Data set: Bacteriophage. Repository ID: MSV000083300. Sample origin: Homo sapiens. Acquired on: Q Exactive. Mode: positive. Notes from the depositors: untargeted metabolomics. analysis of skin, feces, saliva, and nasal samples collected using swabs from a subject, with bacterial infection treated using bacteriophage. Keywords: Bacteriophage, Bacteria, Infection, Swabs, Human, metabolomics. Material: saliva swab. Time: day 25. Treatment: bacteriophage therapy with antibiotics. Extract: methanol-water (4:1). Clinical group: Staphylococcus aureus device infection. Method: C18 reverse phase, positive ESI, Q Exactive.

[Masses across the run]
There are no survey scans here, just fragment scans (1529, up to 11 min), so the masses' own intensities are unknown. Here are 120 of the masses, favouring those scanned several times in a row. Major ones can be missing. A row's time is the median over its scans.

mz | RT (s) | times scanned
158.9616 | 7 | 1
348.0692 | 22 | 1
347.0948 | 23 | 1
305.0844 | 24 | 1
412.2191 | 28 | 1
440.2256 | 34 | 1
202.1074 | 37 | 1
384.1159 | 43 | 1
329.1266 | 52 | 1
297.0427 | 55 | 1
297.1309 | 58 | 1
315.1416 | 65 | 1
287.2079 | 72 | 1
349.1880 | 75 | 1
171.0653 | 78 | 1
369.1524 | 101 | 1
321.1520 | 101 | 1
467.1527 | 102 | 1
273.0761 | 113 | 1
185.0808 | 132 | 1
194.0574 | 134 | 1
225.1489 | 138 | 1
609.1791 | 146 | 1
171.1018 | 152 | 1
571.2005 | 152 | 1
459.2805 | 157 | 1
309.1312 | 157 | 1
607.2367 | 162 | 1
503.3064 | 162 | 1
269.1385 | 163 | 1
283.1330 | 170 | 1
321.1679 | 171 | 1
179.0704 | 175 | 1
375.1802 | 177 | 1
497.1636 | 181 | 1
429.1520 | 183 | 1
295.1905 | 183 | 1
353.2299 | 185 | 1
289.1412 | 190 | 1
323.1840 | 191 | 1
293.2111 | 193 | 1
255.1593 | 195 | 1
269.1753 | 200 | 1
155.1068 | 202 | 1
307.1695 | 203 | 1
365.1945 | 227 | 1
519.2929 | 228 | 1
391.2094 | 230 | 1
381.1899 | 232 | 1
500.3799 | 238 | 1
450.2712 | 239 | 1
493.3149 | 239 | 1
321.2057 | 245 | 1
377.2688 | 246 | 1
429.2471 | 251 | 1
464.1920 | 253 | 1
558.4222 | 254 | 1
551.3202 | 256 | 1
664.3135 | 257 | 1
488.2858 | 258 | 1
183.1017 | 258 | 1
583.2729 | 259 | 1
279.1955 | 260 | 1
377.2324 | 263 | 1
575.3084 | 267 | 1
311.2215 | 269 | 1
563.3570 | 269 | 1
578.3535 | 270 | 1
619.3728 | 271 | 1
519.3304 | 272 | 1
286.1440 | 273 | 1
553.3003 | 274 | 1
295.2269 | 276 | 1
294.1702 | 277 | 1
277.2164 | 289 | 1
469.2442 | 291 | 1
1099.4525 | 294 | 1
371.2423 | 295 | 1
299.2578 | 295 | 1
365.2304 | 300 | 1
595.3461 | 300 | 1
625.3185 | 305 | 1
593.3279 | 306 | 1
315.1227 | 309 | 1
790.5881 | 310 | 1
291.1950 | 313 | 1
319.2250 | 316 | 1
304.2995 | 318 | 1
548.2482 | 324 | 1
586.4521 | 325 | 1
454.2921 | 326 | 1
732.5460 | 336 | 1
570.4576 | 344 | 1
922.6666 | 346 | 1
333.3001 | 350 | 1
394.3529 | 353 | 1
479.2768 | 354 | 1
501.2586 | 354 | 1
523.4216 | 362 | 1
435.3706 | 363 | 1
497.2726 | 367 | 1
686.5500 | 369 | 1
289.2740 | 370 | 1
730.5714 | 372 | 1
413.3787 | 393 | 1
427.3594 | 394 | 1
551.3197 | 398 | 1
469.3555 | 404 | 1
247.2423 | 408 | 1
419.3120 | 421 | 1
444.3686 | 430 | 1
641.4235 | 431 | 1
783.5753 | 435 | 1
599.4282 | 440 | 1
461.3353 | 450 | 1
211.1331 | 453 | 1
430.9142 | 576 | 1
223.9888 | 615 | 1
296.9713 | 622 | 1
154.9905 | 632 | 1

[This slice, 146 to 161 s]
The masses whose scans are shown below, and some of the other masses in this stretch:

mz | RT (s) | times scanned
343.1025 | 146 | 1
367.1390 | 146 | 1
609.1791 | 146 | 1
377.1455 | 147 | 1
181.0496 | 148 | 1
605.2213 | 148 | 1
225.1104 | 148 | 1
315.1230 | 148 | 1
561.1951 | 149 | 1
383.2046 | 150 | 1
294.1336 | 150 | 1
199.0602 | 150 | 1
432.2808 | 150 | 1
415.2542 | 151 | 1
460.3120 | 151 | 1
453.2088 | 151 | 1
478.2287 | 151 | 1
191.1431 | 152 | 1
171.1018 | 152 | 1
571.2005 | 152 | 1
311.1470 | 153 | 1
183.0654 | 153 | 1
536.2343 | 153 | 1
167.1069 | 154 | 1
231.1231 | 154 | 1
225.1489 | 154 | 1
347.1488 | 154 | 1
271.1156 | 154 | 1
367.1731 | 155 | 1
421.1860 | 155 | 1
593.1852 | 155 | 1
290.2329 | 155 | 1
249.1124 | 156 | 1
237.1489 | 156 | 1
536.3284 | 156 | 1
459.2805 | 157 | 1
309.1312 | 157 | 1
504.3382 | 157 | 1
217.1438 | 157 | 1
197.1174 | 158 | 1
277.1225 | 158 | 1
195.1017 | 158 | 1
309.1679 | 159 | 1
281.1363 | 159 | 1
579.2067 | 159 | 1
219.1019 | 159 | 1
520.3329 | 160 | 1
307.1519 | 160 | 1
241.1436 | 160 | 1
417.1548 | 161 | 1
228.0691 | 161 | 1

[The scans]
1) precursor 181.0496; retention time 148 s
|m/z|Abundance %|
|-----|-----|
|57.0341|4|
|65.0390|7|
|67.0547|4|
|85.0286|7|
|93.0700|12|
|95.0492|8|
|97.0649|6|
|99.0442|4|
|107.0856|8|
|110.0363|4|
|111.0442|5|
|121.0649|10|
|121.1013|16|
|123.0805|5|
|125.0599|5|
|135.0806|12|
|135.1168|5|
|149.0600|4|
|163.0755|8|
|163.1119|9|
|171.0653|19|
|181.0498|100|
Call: The ion is C9H9O4+.
Annotated peaks: m/z 57.0341 C3H5O+ | m/z 65.0390 C5H5+ | m/z 67.0547 C5H7+ | m/z 85.0286 C4H5O2+ | m/z 93.0700 C7H9+ | m/z 95.0492 C6H7O+ | m/z 97.0649 C6H9O+ | m/z 99.0442 C5H7O2+ | m/z 110.0363 C6H6O2+• | m/z 111.0442 C6H7O2+ | m/z 125.0599 C7H9O2+ | m/z 181.0498 C9H9O4+ precursor

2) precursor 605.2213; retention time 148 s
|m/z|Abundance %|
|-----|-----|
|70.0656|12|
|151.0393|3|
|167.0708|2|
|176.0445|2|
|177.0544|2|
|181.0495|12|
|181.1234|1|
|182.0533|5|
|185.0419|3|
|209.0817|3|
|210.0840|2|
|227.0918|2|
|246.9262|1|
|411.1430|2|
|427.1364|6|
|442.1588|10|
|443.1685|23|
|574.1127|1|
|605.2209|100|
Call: Neutral losses: C6H10O5 to 443.1685. Fragments with one fitting formula: 167.0708 C9H11O3+, 70.0656 C4H8N+. No formula scored well. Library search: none.

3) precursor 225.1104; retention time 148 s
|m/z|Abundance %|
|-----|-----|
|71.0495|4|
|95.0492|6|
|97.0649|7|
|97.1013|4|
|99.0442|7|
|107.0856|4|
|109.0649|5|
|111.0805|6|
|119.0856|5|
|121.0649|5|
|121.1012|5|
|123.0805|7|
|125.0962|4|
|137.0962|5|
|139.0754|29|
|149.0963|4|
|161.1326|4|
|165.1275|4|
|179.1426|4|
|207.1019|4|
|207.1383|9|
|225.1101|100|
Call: Tentative composition C10H18NaO4+. The call may need more than this one scan.
Annotated peaks: m/z 71.0495 C4H7O+ | m/z 95.0492 C6H7O+ | m/z 97.0649 C6H9O+ | m/z 97.1013 C7H13+ | m/z 99.0442 C5H7O2+ | m/z 107.0856 C8H11+ | m/z 109.0649 C7H9O+ | m/z 111.0805 C7H11O+ | m/z 119.0856 C9H11+ | m/z 121.0649 C8H9O+ | m/z 121.1012 C9H13+ | m/z 123.0805 C8H11O+ | m/z 125.0962 C8H13O+ | m/z 137.0962 C9H13O+ | m/z 139.0754 C8H11O2+ | m/z 149.0963 C10H13O+ | m/z 225.1101 C10H18NaO4+ precursor

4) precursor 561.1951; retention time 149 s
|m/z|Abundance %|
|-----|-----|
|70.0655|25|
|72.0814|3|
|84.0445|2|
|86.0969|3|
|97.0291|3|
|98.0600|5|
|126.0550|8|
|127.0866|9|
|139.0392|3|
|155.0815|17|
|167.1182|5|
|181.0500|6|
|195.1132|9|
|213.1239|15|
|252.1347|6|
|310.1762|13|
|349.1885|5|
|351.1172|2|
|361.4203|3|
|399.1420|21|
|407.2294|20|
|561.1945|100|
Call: Neutral losses: C6H10O5 to 399.1420. Fragments with one fitting formula: 167.1182 C9H15N2O+, 155.0815 C7H11N2O2+, 139.0392 C7H7O3+, 127.0866 C6H11N2O+, 126.0550 C6H8NO2+, 98.0600 C5H8NO+, 97.0291 C5H5O2+, 86.0969 C5H12N+, 84.0445 C4H6NO+, 72.0814 C4H10N+, 70.0655 C4H8N+. No formula scored well. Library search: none.

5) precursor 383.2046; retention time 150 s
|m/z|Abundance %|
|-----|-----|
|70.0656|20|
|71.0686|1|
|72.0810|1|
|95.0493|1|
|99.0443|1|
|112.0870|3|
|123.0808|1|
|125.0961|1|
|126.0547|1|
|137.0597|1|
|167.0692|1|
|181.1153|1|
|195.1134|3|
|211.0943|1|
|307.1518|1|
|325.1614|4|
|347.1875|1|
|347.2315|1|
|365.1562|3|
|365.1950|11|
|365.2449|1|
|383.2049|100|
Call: Neutral losses: H2O to 365.1950. Candidate ion formulas, none certain: C16H27N6O5+ 0.64. The first would be C16H26N6O5 as [M+H]+. Under C16H27N6O5+: fragment formulas: 365.1950 C16H25N6O4+, 325.1614 C13H21N6O4+, 307.1518 C13H19N6O3+, 211.0943 C7H11N6O2+, 195.1134 C10H15N2O2+, 137.0597 C8H9O2+, 126.0547 C6H8NO2+, 125.0961 C8H13O+, 123.0808 C8H11O+, 112.0870 C5H10N3+, 99.0443 C5H7O2+, 95.0493 C6H7O+, 72.0810 C4H10N+, 70.0656 C4H8N+. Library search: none.

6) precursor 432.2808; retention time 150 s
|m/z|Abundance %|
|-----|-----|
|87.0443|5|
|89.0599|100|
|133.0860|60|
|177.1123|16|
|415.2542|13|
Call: Likely Nonaethylene glycol, OCCOCCOCCOCCOCCOCCOCCOCCOCCO (C18H38O10, [M+NH4]+). Likely class: Organooxygen compounds.
Annotated peaks: m/z 87.0443 C4H7O2+ | m/z 89.0599 C4H9O2+ (*CCOCCO) | m/z 133.0860 C6H13O3+ (*CCOCCOCCO) | m/z 177.1123 C8H17O4+ (*CCOCCOCCOCCO) | m/z 415.2542 C18H39O10+
Candidates for C18H38O10 [M+NH4]+, with the chance of each: 0.88 Nonaethylene glycol, OCCOCCOCCOCCOCCOCCOCCOCCOCCO | 0.12 none of these

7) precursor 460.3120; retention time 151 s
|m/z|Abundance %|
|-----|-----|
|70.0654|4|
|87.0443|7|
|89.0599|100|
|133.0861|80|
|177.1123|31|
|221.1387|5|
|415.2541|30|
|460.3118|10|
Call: Tentatively PEG-10EO, CCOCCOCCOCCOCCOCCOCCOCCOCCOCCO (C20H42O10, [M+NH4]+). Likely class: Organooxygen compounds.
Annotated peaks: m/z 87.0443 C4H7O2+ | m/z 89.0599 C4H9O2+ | m/z 133.0861 C6H13O3+ | m/z 177.1123 C8H17O4+ | m/z 221.1387 C10H21O5+ | m/z 415.2541 C18H39O10+ | m/z 460.3118 C20H46NO10+ precursor
Candidates for C20H42O10 [M+NH4]+, with the chance of each: 0.55 PEG-10EO, CCOCCOCCOCCOCCOCCOCCOCCOCCOCCO | 0.45 none of these

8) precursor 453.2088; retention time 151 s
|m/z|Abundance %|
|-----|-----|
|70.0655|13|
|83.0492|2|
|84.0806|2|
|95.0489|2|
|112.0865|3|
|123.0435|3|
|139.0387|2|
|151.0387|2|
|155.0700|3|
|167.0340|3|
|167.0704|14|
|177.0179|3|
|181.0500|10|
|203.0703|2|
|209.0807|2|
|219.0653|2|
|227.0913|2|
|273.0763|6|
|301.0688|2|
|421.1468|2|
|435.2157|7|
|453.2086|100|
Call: Elutes with scan 6, and together they fit one molecule, C18H38O10, as [M+NH4]+ there and [M+K]+ here. Without that clue: Fragments with one fitting formula: 112.0865 C5H10N3+, 95.0489 C6H7O+, 84.0806 C5H10N+, 83.0492 C5H7O+, 70.0655 C4H8N+. No formula scored well. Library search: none.

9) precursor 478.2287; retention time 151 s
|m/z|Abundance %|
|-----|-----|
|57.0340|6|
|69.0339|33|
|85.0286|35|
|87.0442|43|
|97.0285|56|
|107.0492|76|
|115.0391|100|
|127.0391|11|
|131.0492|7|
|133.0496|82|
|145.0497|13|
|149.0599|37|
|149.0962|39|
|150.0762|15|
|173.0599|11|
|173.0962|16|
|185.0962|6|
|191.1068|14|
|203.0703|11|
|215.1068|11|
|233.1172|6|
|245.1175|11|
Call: [M+NH4]+ of C21H32O11; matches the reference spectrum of C1(O)C(O)C(COC2OCC(O)(CO)C2O)OC(OC(C)CCc2ccc(O)cc2)C1O. Stereochemistry is not determined. Belongs to Lipids and lipid-like molecules > Fatty Acyls.
Annotated peaks: m/z 57.0340 C3H5O+ | m/z 69.0339 C4H5O+ | m/z 85.0286 C4H5O2+ | m/z 87.0442 C4H7O2+ | m/z 97.0285 C5H5O2+ | m/z 107.0492 C7H7O+ | m/z 115.0391 C5H7O3+ | m/z 127.0391 C6H7O3+ | m/z 131.0492 C9H7O+ | m/z 133.0496 C5H9O4+ | m/z 145.0497 C6H9O4+ | m/z 149.0599 C9H9O2+ | m/z 149.0962 C10H13O+ | m/z 150.0762 C5H12NO4+ | m/z 173.0599 C11H9O2+ | m/z 173.0962 C12H13O+ | m/z 185.0962 C13H13O+ | m/z 191.1068 C12H15O2+ | m/z 203.0703 C12H11O3+ | m/z 215.1068 C14H15O2+ | m/z 233.1172 C14H17O3+ | m/z 245.1175 C15H17O3+

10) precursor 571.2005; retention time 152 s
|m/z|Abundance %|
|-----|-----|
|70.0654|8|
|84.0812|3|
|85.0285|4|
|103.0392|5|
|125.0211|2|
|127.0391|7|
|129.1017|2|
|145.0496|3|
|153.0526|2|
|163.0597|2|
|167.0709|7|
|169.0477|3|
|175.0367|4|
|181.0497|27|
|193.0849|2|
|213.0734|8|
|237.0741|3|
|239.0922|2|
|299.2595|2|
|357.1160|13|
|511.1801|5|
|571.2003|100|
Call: Neutral losses: C2H4O2 to 511.1801. Fragments with one fitting formula: 167.0709 C9H11O3+, 127.0391 C6H7O3+, 103.0392 C4H7O3+, 85.0285 C4H5O2+, 84.0812 C5H10N+, 70.0654 C4H8N+. No formula scored well. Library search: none.

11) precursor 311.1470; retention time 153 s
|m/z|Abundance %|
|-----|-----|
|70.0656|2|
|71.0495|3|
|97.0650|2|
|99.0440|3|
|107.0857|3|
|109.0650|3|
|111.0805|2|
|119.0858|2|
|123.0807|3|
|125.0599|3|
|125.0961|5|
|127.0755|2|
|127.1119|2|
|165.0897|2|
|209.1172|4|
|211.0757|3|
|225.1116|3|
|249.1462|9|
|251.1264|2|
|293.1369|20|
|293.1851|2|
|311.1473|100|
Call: Likely formula C14H24O6 ([M+Na]+, ion C14H24NaO6+).
Annotated peaks: m/z 71.0495 C4H7O+ | m/z 97.0650 C6H9O+ | m/z 99.0440 C5H7O2+ | m/z 107.0857 C8H11+ | m/z 109.0650 C7H9O+ | m/z 111.0805 C7H11O+ | m/z 119.0858 C9H11+ | m/z 123.0807 C8H11O+ | m/z 125.0599 C7H9O2+ | m/z 125.0961 C8H13O+ | m/z 127.0755 C7H11O2+ | m/z 127.1119 C8H15O+ | m/z 165.0897 C8H14NaO2+ | m/z 209.1172 C12H17O3+ | m/z 225.1116 C12H17O4+ | m/z 249.1462 C13H22NaO3+ | m/z 251.1264 C12H20NaO4+ | m/z 293.1369 C14H22NaO5+ | m/z 311.1473 C14H24NaO6+ precursor
Candidates for C14H24O6 [M+Na]+, with the chance of each: 0.27 3,10-dihydroxy-4,9-dimethyldodec-6-enedioic acid, CC(CC=CCC(C)C(O)CC(=O)O)C(O)CC(=O)O | 0.73 none of these

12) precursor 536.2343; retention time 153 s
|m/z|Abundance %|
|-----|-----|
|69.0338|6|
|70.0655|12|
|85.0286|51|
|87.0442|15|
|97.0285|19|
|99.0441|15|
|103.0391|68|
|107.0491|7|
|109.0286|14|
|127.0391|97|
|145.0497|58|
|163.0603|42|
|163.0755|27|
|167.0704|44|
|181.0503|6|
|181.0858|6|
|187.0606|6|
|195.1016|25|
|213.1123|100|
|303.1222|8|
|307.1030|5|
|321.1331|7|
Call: The ion is C23H38NO13+.
Annotated peaks: m/z 69.0338 C4H5O+ | m/z 85.0286 C4H5O2+ | m/z 87.0442 C4H7O2+ | m/z 97.0285 C5H5O2+ | m/z 99.0441 C5H7O2+ | m/z 103.0391 C4H7O3+ | m/z 107.0491 C7H7O+ | m/z 109.0286 C6H5O2+ | m/z 127.0391 C6H7O3+ | m/z 145.0497 C6H9O4+ | m/z 163.0603 C6H11O5+ | m/z 163.0755 C10H11O2+ | m/z 167.0704 C9H11O3+ | m/z 181.0503 C9H9O4+ | m/z 181.0858 C10H13O3+ | m/z 187.0606 C8H11O5+ | m/z 195.1016 C11H15O3+ | m/z 213.1123 C11H17O4+ | m/z 307.1030 C12H19O9+

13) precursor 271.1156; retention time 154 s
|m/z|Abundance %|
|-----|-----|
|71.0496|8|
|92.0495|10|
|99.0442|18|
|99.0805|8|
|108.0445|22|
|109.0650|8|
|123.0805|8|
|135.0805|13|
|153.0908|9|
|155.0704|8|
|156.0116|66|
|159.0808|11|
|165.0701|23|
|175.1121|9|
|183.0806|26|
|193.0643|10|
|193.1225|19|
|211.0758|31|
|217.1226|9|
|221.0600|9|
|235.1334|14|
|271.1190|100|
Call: Fragments with one fitting formula: 135.0805 C9H11O+, 109.0650 C7H9O+, 108.0445 C6H6NO+, 99.0805 C6H11O+, 99.0442 C5H7O2+, 92.0495 C6H6N+, 71.0496 C4H7O+. No formula scored well. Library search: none.

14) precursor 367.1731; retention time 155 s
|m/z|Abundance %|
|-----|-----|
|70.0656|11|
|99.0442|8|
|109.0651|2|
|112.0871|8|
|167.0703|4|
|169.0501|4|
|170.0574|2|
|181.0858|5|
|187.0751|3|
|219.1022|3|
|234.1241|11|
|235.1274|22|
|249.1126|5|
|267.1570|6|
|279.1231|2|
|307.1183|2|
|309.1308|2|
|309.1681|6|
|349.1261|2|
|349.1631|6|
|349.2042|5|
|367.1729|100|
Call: Neutral losses: H2O to 349.1631. Fragments with one fitting formula: 112.0871 C5H10N3+, 109.0651 C7H9O+, 99.0442 C5H7O2+, 70.0656 C4H8N+. Candidate ion formulas, none certain: C15H23N6O5+ 0.47. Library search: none.

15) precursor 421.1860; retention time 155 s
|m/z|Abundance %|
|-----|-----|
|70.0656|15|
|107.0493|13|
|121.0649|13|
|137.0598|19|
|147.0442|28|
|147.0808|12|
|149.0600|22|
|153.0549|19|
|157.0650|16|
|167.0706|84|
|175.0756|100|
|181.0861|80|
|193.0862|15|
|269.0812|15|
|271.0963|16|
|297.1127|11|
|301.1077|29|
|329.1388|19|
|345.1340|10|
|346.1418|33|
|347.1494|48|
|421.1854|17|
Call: Fragments with one fitting formula: 153.0549 C8H9O3+, 121.0649 C8H9O+, 107.0493 C7H7O+, 70.0656 C4H8N+. No formula scored well. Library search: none.

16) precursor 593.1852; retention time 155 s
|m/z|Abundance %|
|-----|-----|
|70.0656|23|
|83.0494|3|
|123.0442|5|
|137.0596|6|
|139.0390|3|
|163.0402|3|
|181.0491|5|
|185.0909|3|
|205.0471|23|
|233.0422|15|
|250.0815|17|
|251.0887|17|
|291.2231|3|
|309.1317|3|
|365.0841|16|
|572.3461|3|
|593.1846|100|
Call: Fragments with one fitting formula: 139.0390 C7H7O3+, 123.0442 C7H7O2+, 83.0494 C5H7O+, 70.0656 C4H8N+. No formula scored well. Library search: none.

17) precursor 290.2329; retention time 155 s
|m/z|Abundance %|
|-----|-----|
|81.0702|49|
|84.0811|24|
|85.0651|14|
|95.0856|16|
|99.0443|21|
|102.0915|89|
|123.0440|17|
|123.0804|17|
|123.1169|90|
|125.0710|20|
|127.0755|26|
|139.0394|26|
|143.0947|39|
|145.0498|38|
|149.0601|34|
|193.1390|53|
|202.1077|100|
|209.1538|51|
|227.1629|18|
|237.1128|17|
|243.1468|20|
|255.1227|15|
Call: Tentative composition C15H32NO4+. This scan alone may not settle the call.
Annotated peaks: m/z 81.0702 C6H9+ | m/z 85.0651 C5H9O+ | m/z 95.0856 C7H11+ | m/z 99.0443 C5H7O2+ | m/z 123.0440 C7H7O2+ | m/z 123.0804 C8H11O+ | m/z 123.1169 C9H15+ | m/z 127.0755 C7H11O2+ | m/z 145.0498 C6H9O4+ | m/z 209.1538 C13H21O2+

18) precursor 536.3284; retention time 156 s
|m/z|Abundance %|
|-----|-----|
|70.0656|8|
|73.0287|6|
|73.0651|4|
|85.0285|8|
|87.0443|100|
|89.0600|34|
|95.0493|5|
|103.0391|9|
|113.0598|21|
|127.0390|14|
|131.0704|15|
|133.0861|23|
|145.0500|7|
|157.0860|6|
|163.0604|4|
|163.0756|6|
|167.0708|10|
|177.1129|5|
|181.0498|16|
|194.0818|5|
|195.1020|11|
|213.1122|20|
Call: Likely formula C22H46O13 ([M+NH4]+, ion C22H50NO13+). This scan alone may not settle the call.
Annotated peaks: m/z 73.0287 C3H5O2+ | m/z 73.0651 C4H9O+ | m/z 85.0285 C4H5O2+ | m/z 87.0443 C4H7O2+ | m/z 89.0600 C4H9O2+ | m/z 95.0493 C6H7O+ | m/z 103.0391 C4H7O3+ | m/z 113.0598 C6H9O2+ | m/z 127.0390 C6H7O3+ | m/z 131.0704 C6H11O3+ | m/z 133.0861 C6H13O3+ | m/z 145.0500 C6H9O4+ | m/z 157.0860 C8H13O3+ | m/z 163.0604 C6H11O5+ | m/z 163.0756 C10H11O2+ | m/z 167.0708 C9H11O3+ | m/z 177.1129 C8H17O4+ | m/z 181.0498 C9H9O4+ | m/z 194.0818 C10H12NO3+ | m/z 195.1020 C11H15O3+ | m/z 213.1122 C11H17O4+

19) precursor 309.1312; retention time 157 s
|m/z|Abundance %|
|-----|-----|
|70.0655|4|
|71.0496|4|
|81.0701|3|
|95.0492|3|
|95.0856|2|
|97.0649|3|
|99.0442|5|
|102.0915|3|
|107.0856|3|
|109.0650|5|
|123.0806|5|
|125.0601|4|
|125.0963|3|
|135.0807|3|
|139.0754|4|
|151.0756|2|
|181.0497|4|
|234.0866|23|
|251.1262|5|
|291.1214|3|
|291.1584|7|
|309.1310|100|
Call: Neutral losses: H2O to 291.1214. Fragments with one fitting formula: 135.0807 C9H11O+, 125.0963 C8H13O+, 125.0601 C7H9O2+, 123.0806 C8H11O+, 109.0650 C7H9O+, 107.0856 C8H11+, 102.0915 C5H12NO+, 99.0442 C5H7O2+, 97.0649 C6H9O+, 95.0856 C7H11+, 95.0492 C6H7O+, 81.0701 C6H9+, 71.0496 C4H7O+, 70.0655 C4H8N+. No formula scored well. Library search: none.

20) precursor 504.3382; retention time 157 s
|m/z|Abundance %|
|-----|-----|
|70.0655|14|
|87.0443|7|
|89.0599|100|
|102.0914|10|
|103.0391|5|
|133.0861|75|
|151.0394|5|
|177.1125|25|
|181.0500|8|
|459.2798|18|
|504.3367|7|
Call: Tentatively CCOCCOCCOCCOCCOCCOCCOCCOCCOCCOCCO (C22H46O11, [M+NH4]+). Likely class: Organooxygen compounds.
Annotated peaks: m/z 87.0443 C4H7O2+ | m/z 89.0599 C4H9O2+ | m/z 103.0391 C4H7O3+ | m/z 133.0861 C6H13O3+ | m/z 151.0394 C8H7O3+ | m/z 177.1125 C8H17O4+ | m/z 181.0500 C9H9O4+ | m/z 459.2798 C20H43O11+ | m/z 504.3367 C22H50NO11+ precursor
Candidates for C22H46O11 [M+NH4]+, with the chance of each: 0.62 CCOCCOCCOCCOCCOCCOCCOCCOCCOCCOCCO | 0.03 OCCOCCOCCOCCOCCCCOCCOCCOCCOCCOCCO | 0.35 none of these

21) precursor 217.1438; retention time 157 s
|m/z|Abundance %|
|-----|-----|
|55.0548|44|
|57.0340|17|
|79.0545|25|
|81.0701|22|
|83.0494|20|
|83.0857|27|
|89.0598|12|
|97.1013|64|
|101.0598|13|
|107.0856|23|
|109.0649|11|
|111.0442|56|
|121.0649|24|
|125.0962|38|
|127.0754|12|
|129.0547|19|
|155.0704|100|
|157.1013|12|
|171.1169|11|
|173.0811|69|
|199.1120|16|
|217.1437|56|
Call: A weak lead: MG 8:1, C11H20O4, [M+H]+.
Annotated peaks: m/z 55.0548 C4H7+ | m/z 57.0340 C3H5O+ | m/z 79.0545 C6H7+ | m/z 81.0701 C6H9+ | m/z 83.0494 C5H7O+ | m/z 83.0857 C6H11+ | m/z 89.0598 C4H9O2+ | m/z 97.1013 C7H13+ | m/z 101.0598 C5H9O2+ | m/z 107.0856 C8H11+ | m/z 109.0649 C7H9O+ | m/z 111.0442 C6H7O2+ | m/z 121.0649 C8H9O+ | m/z 125.0962 C8H13O+ | m/z 127.0754 C7H11O2+ | m/z 129.0547 C6H9O3+ | m/z 155.0704 C8H11O3+ | m/z 173.0811 C8H13O4+ | m/z 217.1437 C11H21O4+ precursor

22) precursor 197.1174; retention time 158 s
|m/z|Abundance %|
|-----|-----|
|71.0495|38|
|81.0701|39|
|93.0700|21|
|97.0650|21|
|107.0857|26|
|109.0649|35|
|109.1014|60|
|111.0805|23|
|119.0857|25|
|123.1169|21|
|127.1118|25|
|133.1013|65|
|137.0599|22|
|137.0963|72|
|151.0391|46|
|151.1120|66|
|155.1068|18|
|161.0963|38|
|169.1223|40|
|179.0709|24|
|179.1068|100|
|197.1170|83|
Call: Level 3: related to the [M+H-H2O]+ ion of 5-(6-Methyl-6-hydroxyheptyl)furan-2(5H)-one, CC(C)(O)CCCCCC1C=CC(=O)O1, with +O -CH2 (+1.9793 Da). (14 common, 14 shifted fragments) That gives C11H17O3+. The scaffold is a hypothesis.
Annotated peaks: m/z 71.0495 C4H7O+ | m/z 81.0701 C6H9+ | m/z 93.0700 C7H9+ | m/z 97.0650 C6H9O+ | m/z 107.0857 C8H11+ | m/z 109.0649 C7H9O+ | m/z 109.1014 C8H13+ | m/z 111.0805 C7H11O+ | m/z 119.0857 C9H11+ | m/z 123.1169 C9H15+ | m/z 133.1013 C10H13+ | m/z 137.0599 C8H9O2+ | m/z 137.0963 C9H13O+ | m/z 151.1120 C10H15O+ | m/z 161.0963 C11H13O+ | m/z 179.1068 C11H15O2+ | m/z 197.1170 C11H17O3+ precursor

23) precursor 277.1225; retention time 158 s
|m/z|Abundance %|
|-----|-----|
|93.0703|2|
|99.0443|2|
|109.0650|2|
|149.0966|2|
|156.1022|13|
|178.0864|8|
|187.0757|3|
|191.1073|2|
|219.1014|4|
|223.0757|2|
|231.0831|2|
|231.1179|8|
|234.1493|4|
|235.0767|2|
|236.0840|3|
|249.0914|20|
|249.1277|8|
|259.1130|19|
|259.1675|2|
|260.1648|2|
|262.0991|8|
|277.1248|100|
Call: Neutral losses: H2O to 259.1130, CO to 249.1277, C2H4 to 249.0914, CH2O2 to 231.1179. Fragments with one fitting formula: 156.1022 C8H14NO2+, 109.0650 C7H9O+, 99.0443 C5H7O2+, 93.0703 C7H9+. No formula scored well. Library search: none.

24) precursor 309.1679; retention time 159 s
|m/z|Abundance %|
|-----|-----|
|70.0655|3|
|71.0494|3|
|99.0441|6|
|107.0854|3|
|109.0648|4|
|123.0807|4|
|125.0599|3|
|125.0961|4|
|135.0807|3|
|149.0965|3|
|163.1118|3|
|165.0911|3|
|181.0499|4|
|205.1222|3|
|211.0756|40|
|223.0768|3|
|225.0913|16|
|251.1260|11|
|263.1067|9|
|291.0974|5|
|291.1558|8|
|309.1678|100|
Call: Tentative composition C15H26NaO5+. This scan alone may not settle the call.

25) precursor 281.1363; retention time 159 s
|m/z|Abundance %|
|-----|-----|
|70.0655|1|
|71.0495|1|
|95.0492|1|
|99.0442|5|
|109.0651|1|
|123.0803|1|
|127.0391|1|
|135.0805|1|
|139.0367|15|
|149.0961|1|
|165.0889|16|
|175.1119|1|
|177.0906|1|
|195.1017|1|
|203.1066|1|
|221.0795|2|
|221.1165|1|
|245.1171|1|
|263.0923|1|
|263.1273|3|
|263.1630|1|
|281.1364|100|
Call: Likely formula C13H22O5 ([M+Na]+, ion C13H22NaO5+).
Annotated peaks: m/z 71.0495 C4H7O+ | m/z 95.0492 C6H7O+ | m/z 99.0442 C5H7O2+ | m/z 109.0651 C7H9O+ | m/z 123.0803 C8H11O+ | m/z 127.0391 C6H7O3+ | m/z 135.0805 C9H11O+ | m/z 139.0367 C5H8NaO3+ | m/z 149.0961 C10H13O+ | m/z 165.0889 C8H14NaO2+ | m/z 175.1119 C12H15O+ | m/z 177.0906 C11H13O2+ | m/z 195.1017 C11H15O3+ | m/z 203.1066 C13H15O2+ | m/z 221.0795 C10H14NaO4+ | m/z 221.1165 C13H17O3+ | m/z 281.1364 C13H22NaO5+ precursor

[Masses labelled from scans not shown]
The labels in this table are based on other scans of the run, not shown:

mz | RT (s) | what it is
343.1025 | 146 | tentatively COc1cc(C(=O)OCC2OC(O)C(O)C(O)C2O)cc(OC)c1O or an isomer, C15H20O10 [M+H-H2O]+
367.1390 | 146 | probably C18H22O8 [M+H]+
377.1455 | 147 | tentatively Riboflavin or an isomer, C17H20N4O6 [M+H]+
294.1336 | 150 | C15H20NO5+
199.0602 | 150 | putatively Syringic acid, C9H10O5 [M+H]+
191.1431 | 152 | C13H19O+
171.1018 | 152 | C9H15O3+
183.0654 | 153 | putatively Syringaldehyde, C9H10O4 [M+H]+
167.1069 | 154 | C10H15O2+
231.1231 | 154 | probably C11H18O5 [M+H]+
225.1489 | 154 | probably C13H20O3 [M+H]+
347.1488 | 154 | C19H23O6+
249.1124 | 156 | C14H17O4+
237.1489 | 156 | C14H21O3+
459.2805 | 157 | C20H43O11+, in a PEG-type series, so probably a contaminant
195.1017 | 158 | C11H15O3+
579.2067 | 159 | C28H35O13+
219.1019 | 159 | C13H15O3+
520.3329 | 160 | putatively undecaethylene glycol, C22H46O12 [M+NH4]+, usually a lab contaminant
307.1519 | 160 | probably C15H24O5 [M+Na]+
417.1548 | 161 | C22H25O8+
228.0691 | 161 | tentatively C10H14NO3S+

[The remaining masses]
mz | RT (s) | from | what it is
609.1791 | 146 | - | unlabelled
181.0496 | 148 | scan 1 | C9H9O4+
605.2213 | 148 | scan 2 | unlabelled
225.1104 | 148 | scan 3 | tentatively C10H18NaO4+
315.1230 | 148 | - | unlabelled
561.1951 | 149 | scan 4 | unlabelled
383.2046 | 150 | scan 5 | unlabelled
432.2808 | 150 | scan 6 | likely Nonaethylene glycol, C18H38O10 [M+NH4]+, usually a lab contaminant
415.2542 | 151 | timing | probably [M+H]+ of the molecule that gives 432.2808 (likely Nonaethylene glycol), usually a lab contaminant
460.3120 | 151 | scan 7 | tentatively PEG-10EO, C20H42O10 [M+NH4]+, usually a lab contaminant
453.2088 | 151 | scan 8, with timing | probably [M+K]+ of the molecule that gives 432.2808 (likely Nonaethylene glycol), usually a lab contaminant
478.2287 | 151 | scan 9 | putatively CC(CCc1ccc(O)cc1)OC1OC(COC2OCC(O)(CO)C2O)C(O)C(O)C1O or an isomer, C21H32O11 [M+NH4]+
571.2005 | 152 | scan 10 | unlabelled
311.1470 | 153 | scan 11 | probably C14H24O6 [M+Na]+
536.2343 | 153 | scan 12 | C23H38NO13+
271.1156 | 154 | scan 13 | unlabelled
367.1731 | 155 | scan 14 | unlabelled
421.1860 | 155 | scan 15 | unlabelled
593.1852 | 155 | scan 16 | unlabelled
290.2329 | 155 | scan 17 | tentatively C15H32NO4+
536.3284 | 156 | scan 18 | probably C22H46O13 [M+NH4]+
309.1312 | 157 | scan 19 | unlabelled
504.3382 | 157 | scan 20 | tentatively CCOCCOCCOCCOCCOCCOCCOCCOCCOCCOCCO, C22H46O11 [M+NH4]+, usually a lab contaminant
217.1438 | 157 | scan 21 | tentatively MG 8:1, C11H20O4 [M+H]+
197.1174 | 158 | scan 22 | C11H17O3+
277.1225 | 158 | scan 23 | unlabelled
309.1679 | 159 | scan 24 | tentatively C15H26NaO5+
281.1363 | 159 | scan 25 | probably C13H22O5 [M+Na]+
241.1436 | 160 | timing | probably [M+H-H2O]+ of the molecule that gives 281.1363 (C13H22O5)

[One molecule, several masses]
- At 150 s, 3 masses probably come from one molecule, likely Nonaethylene glycol (C18H38O10), usually a lab contaminant: 432.2808 [M+NH4]+, 415.2542 [M+H]+ and 453.2088 [M+K]+.
- At 159 s, 2 masses probably come from one molecule, C13H22O5: 281.1363 [M+Na]+ and 241.1436 [M+H-H2O]+.